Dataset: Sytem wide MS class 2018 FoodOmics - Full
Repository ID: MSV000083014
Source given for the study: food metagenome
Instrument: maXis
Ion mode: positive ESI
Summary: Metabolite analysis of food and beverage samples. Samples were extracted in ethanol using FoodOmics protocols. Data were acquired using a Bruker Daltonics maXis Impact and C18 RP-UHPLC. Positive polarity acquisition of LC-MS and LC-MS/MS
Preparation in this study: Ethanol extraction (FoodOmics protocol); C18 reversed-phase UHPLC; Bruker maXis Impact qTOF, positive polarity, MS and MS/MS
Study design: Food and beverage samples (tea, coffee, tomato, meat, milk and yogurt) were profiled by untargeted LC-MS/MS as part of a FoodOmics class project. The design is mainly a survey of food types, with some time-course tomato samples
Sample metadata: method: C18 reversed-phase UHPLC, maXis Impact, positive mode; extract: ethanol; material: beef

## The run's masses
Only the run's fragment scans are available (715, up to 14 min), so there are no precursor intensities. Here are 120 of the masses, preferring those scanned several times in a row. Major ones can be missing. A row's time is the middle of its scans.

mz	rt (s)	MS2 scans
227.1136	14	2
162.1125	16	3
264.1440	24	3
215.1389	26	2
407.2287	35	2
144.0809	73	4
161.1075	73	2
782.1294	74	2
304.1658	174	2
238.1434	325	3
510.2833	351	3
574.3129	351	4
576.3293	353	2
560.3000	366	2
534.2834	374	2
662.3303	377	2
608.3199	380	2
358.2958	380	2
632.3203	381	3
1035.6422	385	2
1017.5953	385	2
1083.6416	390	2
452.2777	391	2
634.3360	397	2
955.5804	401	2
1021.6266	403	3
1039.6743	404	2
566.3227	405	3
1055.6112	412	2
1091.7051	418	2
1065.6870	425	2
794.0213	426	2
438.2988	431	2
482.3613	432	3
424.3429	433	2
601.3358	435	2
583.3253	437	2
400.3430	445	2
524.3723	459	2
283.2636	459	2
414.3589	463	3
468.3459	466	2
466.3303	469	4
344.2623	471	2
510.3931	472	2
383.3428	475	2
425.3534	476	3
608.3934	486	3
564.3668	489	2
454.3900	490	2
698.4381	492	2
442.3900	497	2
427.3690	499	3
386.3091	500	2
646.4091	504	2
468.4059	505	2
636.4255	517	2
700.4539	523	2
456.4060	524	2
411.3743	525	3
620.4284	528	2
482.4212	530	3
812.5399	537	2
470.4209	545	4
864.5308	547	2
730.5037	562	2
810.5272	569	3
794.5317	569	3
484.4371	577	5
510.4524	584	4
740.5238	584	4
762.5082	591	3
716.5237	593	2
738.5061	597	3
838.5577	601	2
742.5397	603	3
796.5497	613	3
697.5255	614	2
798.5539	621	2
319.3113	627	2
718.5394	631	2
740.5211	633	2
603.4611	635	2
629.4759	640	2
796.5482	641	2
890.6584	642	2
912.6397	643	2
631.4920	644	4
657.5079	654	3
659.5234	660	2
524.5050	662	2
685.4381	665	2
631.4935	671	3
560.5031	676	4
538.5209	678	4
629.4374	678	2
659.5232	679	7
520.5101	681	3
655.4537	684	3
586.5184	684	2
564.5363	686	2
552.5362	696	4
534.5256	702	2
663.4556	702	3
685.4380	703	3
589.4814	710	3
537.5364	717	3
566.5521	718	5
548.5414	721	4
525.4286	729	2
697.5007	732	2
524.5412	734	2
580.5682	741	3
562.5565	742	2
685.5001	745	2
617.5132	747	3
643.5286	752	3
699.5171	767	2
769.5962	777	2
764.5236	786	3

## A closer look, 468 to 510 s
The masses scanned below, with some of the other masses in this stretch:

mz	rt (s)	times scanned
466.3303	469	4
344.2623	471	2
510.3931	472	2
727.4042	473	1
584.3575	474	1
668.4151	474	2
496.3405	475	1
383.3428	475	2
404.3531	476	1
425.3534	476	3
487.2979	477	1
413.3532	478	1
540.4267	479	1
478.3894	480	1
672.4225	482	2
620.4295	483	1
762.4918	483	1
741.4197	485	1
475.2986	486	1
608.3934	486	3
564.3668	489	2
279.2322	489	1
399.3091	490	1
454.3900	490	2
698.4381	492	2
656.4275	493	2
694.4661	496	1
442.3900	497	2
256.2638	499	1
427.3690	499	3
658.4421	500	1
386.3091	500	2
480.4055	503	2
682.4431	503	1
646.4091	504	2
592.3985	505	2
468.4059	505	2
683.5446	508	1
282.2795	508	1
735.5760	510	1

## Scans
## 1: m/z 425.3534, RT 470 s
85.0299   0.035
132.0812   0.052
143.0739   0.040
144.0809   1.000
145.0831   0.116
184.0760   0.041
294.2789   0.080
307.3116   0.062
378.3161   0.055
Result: The ion is C28H45N2O+.
Annotated peaks:
- 378.3161 C27H40N+ (loss of CH5NO)
- 307.3116 C20H39N2+
- 294.2789 C19H36NO+
- 144.0809 C10H10N+
- 132.0812 C9H10N+

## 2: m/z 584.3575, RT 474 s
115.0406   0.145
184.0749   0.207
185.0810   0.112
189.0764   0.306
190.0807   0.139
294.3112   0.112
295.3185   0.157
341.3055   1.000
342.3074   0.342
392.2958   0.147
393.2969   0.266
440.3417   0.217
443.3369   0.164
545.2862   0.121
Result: Losses from the precursor: C2H8NO4P to 443.3369.

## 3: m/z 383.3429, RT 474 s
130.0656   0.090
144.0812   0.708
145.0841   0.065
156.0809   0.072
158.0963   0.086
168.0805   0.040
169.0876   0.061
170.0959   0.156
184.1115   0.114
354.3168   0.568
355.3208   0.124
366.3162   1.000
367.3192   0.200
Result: Ion C26H43N2+, likely [M+H]+ of C26H42N2; structure open.
Annotated peaks:
- 366.3162 C26H40N+ (loss of NH3)
- 354.3168 C25H40N+ (loss of CH3N)
- 170.0959 C12H12N+
- 158.0963 C11H12N+
- 156.0809 C11H10N+
- 144.0812 C10H10N+
- 130.0656 C9H8N+
Structure candidates for C26H42N2 [M+H]+, most likely first:
- 1-pentadecyl-2,3,4,9-tetrahydro-1H-pyrido[3,4-b]indole, CCCCCCCCCCCCCCCC1NCCc2c1[nH]c1ccccc21 0.50
- other 0.50

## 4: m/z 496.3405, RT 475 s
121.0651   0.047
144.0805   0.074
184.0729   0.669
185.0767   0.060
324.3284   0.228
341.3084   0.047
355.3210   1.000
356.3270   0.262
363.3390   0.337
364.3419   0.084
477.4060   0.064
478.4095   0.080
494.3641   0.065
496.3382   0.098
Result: The ion is C24H51NO7P+.
Annotated peaks:
- 496.3382 C24H51NO7P+ (precursor)
- 355.3210 C22H43O3+
- 144.0805 C10H10N+
- 121.0651 C8H9O+

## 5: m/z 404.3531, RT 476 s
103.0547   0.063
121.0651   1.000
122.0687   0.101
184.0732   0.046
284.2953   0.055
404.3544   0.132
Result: The ion is C26H46NO2+.
Annotated peaks:
- 404.3544 C26H46NO2+ (precursor)
- 284.2953 C18H38NO+
- 121.0651 C8H9O+
- 103.0547 C8H7+

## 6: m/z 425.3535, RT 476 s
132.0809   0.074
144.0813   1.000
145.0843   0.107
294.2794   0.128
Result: Ion C28H45N2O+, likely [M+H]+ of C28H44N2O; structure open.
Annotated peaks:
- 294.2794 C19H36NO+
- 144.0813 C10H10N+
- 132.0809 C9H10N+

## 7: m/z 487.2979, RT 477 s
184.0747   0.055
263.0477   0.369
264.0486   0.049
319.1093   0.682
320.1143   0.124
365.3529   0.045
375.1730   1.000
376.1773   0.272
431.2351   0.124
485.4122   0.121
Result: [M+H]+ of C29H43O4P; best candidate, uncertain: CC(C)(C)c1cc2c(c(C(C)(C)C)c1)OP(=O)(O)Oc1c(cc(C(C)(C)C)cc1C(C)(C)C)C2. Class: Organic phosphoric acids and derivatives.
Annotated peaks:
- 431.2351 C25H36O4P+ (loss of C4H8)
- 375.1730 C21H28O4P+
- 319.1093 C17H20O4P+
- 263.0477 C13H12O4P+
Structure candidates for C29H43O4P [M+H]+, most likely first:
- CC(C)(C)c1cc2c(c(C(C)(C)C)c1)OP(=O)(O)Oc1c(cc(C(C)(C)C)cc1C(C)(C)C)C2 0.52
- CC(C)(C)c1ccc2c(C(C)(C)C)c1Cc1c(C(C)(C)C)ccc(c1C(C)(C)C)OP(=O)(O)O2 0.04
- COP1(=O)Oc2c(cc(C(C)(C)C)cc2C(C)(C)C)-c2cc(C(C)(C)C)cc(C(C)(C)C)c2O1 0.04
- CC(C)(C)c1cc2c(c(C(C)(C)C)c1)Cc1c(cc(C(C)(C)C)cc1C(C)(C)C)OP(=O)(O)O2 0.04
- other 0.36

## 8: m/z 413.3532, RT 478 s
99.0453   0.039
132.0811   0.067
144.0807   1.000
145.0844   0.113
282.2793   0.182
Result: Ion C27H45N2O+, likely [M+H]+ of C27H44N2O; structure open.
Annotated peaks:
- 282.2793 C18H36NO+
- 144.0807 C10H10N+
- 132.0811 C9H10N+
Structure candidates for C27H44N2O [M+H]+, most likely first:
- Heptadecanoic acid tryptamide, CCCCCCCCCCCCCCCCC(=O)NCCc1c[nH]c2ccccc12 0.17
- other 0.83

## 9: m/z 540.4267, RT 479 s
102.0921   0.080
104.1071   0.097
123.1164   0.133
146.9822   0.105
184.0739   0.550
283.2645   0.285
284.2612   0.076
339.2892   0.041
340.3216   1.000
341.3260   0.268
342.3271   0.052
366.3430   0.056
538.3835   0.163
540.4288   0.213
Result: By mass alone: 123.1164 C9H15+, 104.1071 C5H14NO+, 102.0921 C5H12NO+.

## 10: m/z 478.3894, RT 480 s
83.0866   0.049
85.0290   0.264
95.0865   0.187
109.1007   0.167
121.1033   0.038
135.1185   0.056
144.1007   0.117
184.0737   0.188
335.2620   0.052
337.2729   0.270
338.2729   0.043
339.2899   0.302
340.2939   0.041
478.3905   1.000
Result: By mass alone: 109.1007 C8H13+, 85.0290 C4H5O2+.

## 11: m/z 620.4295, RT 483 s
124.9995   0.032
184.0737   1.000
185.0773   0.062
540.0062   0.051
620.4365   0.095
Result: Level 3: PC 24:1 | C32H62NO8P | [M+H]+.

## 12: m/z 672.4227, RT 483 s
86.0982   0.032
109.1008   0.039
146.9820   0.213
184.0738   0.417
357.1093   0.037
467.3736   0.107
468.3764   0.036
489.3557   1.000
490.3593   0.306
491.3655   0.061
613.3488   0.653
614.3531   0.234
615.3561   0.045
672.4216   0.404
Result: [M+Na]+ of PC 25:1;O, C33H64NO9P.
Annotated peaks:
- 672.4216 C33H64NNaO9P+ (precursor)
- 613.3488 C30H55NaO9P+ (loss of C3H9N)
- 489.3557 C28H50NaO5+
- 146.9820 C2H5NaO4P+

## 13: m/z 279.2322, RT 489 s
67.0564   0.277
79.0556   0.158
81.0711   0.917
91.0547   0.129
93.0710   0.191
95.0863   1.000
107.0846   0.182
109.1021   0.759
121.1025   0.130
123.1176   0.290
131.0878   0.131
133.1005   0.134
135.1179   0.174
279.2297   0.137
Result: Ion formula probably C18H31O2+. May be an in-source fragment.
Annotated peaks:
- 279.2297 C18H31O2+ (precursor)
- 135.1179 C10H15+
- 133.1005 C10H13+
- 123.1176 C9H15+
- 109.1021 C8H13+
- 95.0863 C7H11+
- 93.0710 C7H9+
- 91.0547 C7H7+

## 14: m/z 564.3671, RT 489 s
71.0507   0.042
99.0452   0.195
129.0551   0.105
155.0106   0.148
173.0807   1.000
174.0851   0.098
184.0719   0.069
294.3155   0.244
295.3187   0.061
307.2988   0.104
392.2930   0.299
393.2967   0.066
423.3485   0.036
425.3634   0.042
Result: Ion C28H55NO8P+, likely [M+H]+ of C28H54NO8P; structure open.
Annotated peaks:
- 425.3634 C26H49O4+
- 392.2930 C20H43NO4P+
- 294.3155 C20H40N+
- 173.0807 C8H13O4+
- 155.0106 C3H8O5P+
- 129.0551 C6H9O3+
- 99.0452 C5H7O2+

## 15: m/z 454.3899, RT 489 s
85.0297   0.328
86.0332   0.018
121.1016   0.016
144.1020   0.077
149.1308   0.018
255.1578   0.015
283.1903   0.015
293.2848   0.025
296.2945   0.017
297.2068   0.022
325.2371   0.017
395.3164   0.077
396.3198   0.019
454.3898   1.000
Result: acylcarnitine; CAR 20:1; C27H51NO4; [M+H]+. Double-bond position and branching are not determined.
Annotated peaks:
- 454.3898 C27H52NO4+ (precursor)
- 395.3164 C24H43O4+ (loss of C3H9N)
- 325.2371 C19H33O4+
- 297.2068 C17H29O4+
- 296.2945 C19H38NO+
- 293.2848 C20H37O+
- 283.1903 C16H27O4+
- 144.1020 C7H14NO2+
- 121.1016 C9H13+

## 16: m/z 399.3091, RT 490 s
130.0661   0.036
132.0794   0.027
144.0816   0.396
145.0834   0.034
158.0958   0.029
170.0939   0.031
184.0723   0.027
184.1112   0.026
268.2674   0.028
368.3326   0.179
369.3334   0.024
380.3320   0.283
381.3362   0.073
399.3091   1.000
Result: By mass alone: 144.0816 C10H10N+, 130.0661 C9H8N+.

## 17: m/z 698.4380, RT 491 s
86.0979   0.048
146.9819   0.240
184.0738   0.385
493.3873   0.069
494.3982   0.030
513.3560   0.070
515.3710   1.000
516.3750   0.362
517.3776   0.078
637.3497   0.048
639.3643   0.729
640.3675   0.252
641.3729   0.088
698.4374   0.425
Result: Ion formula probably C35H66NNaO9P+.
Annotated peaks:
- 698.4374 C35H66NNaO9P+ (precursor)
- 639.3643 C32H57NaO9P+ (loss of C3H9N)
- 493.3873 C28H54NaO5+
- 146.9819 C2H5NaO4P+

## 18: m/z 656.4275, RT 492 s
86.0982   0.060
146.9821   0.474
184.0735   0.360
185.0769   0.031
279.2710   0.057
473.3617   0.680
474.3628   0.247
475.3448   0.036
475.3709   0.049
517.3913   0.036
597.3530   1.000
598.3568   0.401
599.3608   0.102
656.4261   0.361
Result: Ion C33H64NNaO8P+, likely [M+Na]+ of C33H64NO8P; structure open.
Annotated peaks:
- 656.4261 C33H64NNaO8P+ (precursor)
- 597.3530 C30H55NaO8P+ (loss of C3H9N)
- 146.9821 C2H5NaO4P+

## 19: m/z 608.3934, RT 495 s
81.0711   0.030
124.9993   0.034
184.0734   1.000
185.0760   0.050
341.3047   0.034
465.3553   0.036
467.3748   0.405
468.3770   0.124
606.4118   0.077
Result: The ion is C30H59NO9P+. Class: Glycerophospholipids.
Annotated peaks:
- 467.3748 C28H51O5+

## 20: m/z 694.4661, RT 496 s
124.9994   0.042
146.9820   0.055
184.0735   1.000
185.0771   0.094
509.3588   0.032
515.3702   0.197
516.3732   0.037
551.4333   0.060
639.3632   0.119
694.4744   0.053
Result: Probably PC 27:1;O2, C35H68NO10P, as [M+H]+.
Annotated peaks:
- 694.4744 C35H69NO10P+ (precursor)
- 551.4333 C33H59O6+
- 515.3702 C25H56O8P+
- 124.9994 C2H6O4P+

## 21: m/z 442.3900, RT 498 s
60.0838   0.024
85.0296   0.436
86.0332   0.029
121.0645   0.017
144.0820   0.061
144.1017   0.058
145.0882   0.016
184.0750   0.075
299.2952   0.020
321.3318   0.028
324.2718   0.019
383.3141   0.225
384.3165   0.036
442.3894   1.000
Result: Fragments are those of a acylcarnitine. Mass fits CAR 19:0, C26H51NO4, as [M+H]+.
Annotated peaks:
- 442.3894 C26H52NO4+ (precursor)
- 299.2952 C19H39O2+
- 144.1017 C7H14NO2+
- 144.0820 C10H10N+

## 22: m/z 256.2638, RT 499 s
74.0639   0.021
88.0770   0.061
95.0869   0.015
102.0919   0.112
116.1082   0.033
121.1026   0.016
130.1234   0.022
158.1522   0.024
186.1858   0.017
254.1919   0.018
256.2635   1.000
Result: Tentatively Palmitamide, CCCCCCCCCCCCCCCC(N)=O or a related isomer (C16H33NO, [M+H]+). A better scan would help confirm this.
Annotated peaks:
- 256.2635 C16H34NO+ (precursor)
- 186.1858 C11H24NO+ (loss of C5H10)
- 130.1234 C7H16NO+
- 116.1082 C6H14NO+
- 102.0919 C5H12NO+
Structure candidates for C16H33NO [M+H]+, most likely first:
- Palmitamide, CCCCCCCCCCCCCCCC(N)=O 0.44
- N-methylpentadecanamide, CCCCCCCCCCCCCCC(=O)NC 0.04
- other 0.52

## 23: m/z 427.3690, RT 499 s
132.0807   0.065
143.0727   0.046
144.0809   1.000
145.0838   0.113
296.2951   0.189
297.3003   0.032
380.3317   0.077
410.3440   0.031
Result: Ion C28H47N2O+, likely [M+H]+ of C28H46N2O; structure open.
Annotated peaks:
- 380.3317 C27H42N+ (loss of CH5NO)
- 296.2951 C19H38NO+
- 144.0809 C10H10N+
- 132.0807 C9H10N+

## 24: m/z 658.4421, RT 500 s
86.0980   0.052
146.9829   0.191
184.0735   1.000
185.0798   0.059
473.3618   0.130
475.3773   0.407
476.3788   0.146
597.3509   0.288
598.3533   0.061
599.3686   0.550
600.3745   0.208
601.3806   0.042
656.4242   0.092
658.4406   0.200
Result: The ion is C33H66NNaO8P+.
Annotated peaks:
- 658.4406 C33H66NNaO8P+ (precursor)
- 599.3686 C30H57NaO8P+ (loss of C3H9N)
- 146.9829 C2H5NaO4P+

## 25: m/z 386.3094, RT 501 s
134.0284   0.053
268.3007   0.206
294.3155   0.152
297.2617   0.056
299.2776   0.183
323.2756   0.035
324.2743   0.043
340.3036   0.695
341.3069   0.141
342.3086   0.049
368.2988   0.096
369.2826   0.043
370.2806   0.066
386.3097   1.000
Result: Ion formula probably C22H44NO2S+.
Annotated peaks:
- 386.3097 C22H44NO2S+ (precursor)
- 369.2826 C22H41O2S+ (loss of NH3)
- 368.2988 C22H42NOS+ (loss of H2O)
- 340.3036 C21H42NS+ (loss of CH2O2)
- 299.2776 C19H39S+ (loss of C3H5NO2)
- 297.2617 C19H37S+ (loss of C3H7NO2)
- 294.3155 C20H40N+ (loss of C2H4O2S)
- 268.3007 C18H38N+

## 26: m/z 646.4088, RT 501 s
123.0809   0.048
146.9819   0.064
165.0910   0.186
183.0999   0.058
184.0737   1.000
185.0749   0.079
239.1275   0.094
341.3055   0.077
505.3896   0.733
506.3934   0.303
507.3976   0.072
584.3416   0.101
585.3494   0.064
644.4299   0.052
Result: The ion is C33H61NO9P+.
Annotated peaks:
- 505.3896 C31H53O5+
- 341.3055 C21H41O3+
- 239.1275 C13H19O4+
- 165.0910 C10H13O2+
- 123.0809 C8H11O+

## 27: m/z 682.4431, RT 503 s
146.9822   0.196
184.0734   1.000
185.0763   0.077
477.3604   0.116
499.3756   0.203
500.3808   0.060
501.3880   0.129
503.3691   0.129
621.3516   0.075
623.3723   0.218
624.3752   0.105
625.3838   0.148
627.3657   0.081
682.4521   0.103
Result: Ion formula probably C37H65NO8P+.
Annotated peaks:
- 682.4521 C37H65NO8P+ (precursor)
- 623.3723 C34H56O8P+ (loss of C3H9N)
- 499.3756 C25H56O7P+
- 477.3604 C29H49O5+

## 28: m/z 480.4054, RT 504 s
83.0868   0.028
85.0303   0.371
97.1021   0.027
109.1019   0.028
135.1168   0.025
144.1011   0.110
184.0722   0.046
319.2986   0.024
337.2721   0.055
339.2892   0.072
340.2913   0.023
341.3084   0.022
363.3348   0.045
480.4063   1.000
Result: By mass alone: 135.1168 C10H15+, 109.1019 C8H13+, 97.1021 C7H13+.

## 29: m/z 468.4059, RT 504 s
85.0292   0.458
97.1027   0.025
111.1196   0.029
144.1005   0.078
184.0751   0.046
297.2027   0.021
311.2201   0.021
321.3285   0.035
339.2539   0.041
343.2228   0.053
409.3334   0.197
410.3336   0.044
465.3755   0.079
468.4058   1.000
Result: Ion formula probably C28H54NO4+. A better scan would help confirm this.
Annotated peaks:
- 468.4058 C28H54NO4+ (precursor)
- 409.3334 C25H45O4+ (loss of C3H9N)
- 339.2539 C20H35O4+
- 85.0292 C4H5O2+

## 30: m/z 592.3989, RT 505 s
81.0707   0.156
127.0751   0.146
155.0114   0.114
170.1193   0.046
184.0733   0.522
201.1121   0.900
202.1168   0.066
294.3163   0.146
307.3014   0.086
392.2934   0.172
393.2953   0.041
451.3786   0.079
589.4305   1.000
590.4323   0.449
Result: The ion is C30H59NO8P+.
Annotated peaks:
- 451.3786 C28H51O4+
- 392.2934 C20H43NO4P+
- 307.3014 C21H39O+
- 294.3163 C20H40N+
- 201.1121 C10H17O4+
- 155.0114 C3H8O5P+
- 127.0751 C7H11O2+
- 81.0707 C6H9+

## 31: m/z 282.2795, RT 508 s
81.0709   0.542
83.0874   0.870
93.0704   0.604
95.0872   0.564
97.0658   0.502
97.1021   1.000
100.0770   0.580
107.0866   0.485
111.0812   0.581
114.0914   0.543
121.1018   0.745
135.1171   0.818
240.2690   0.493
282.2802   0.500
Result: A weak lead: FA 18:1 amide, C18H35NO, [M+H]+.
Annotated peaks:
- 282.2802 C18H36NO+ (precursor)
- 240.2690 C16H34N+ (loss of C2H2O)
- 135.1171 C10H15+
- 121.1018 C9H13+
- 114.0914 C6H12NO+
- 111.0812 C7H11O+
- 107.0866 C8H11+
- 97.1021 C7H13+
- 97.0658 C6H9O+
- 93.0704 C7H9+
- 81.0709 C6H9+

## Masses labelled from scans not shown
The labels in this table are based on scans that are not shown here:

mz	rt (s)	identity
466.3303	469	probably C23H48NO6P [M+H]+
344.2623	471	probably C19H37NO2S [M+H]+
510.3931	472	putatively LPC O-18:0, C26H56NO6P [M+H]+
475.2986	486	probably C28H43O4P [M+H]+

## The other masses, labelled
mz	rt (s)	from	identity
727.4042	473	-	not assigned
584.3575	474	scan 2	not assigned
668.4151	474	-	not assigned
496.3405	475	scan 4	C24H51NO7P+
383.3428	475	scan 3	probably C26H42N2 [M+H]+
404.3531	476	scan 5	C26H46NO2+
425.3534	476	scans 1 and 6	probably C28H44N2O [M+H]+
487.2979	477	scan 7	tentatively CC(C)(C)c1cc2c(c(C(C)(C)C)c1)OP(=O)(O)Oc1c(cc(C(C)(C)C)cc1C(C)(C)C)C2, C29H43O4P [M+H]+, usually a lab contaminant
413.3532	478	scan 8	probably C27H44N2O [M+H]+
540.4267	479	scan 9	not assigned
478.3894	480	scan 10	not assigned
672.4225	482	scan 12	PC 25:1;O, C33H64NO9P [M+Na]+
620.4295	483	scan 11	PC 24:1, C32H62NO8P [M+H]+
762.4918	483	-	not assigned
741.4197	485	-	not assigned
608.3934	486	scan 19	C30H59NO9P+
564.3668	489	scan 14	probably C28H54NO8P [M+H]+
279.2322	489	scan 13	tentatively C18H31O2+
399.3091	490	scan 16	not assigned
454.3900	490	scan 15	CAR 20:1, C27H51NO4 [M+H]+
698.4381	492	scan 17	tentatively C35H66NNaO9P+
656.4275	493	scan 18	probably C33H64NO8P [M+Na]+
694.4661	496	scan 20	likely PC 27:1;O2, C35H68NO10P [M+H]+
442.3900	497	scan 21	CAR 19:0, C26H51NO4 [M+H]+
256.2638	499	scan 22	tentatively Palmitamide or an isomer, C16H33NO [M+H]+, usually a lab contaminant
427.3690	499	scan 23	probably C28H46N2O [M+H]+
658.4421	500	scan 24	C33H66NNaO8P+
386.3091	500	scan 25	tentatively C22H44NO2S+
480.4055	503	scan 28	not assigned
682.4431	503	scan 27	tentatively C37H65NO8P+
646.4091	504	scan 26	C33H61NO9P+
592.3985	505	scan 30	C30H59NO8P+
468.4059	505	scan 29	tentatively C28H54NO4+
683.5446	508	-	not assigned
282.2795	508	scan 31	tentatively FA 18:1 amide, C18H35NO [M+H]+, usually a lab contaminant
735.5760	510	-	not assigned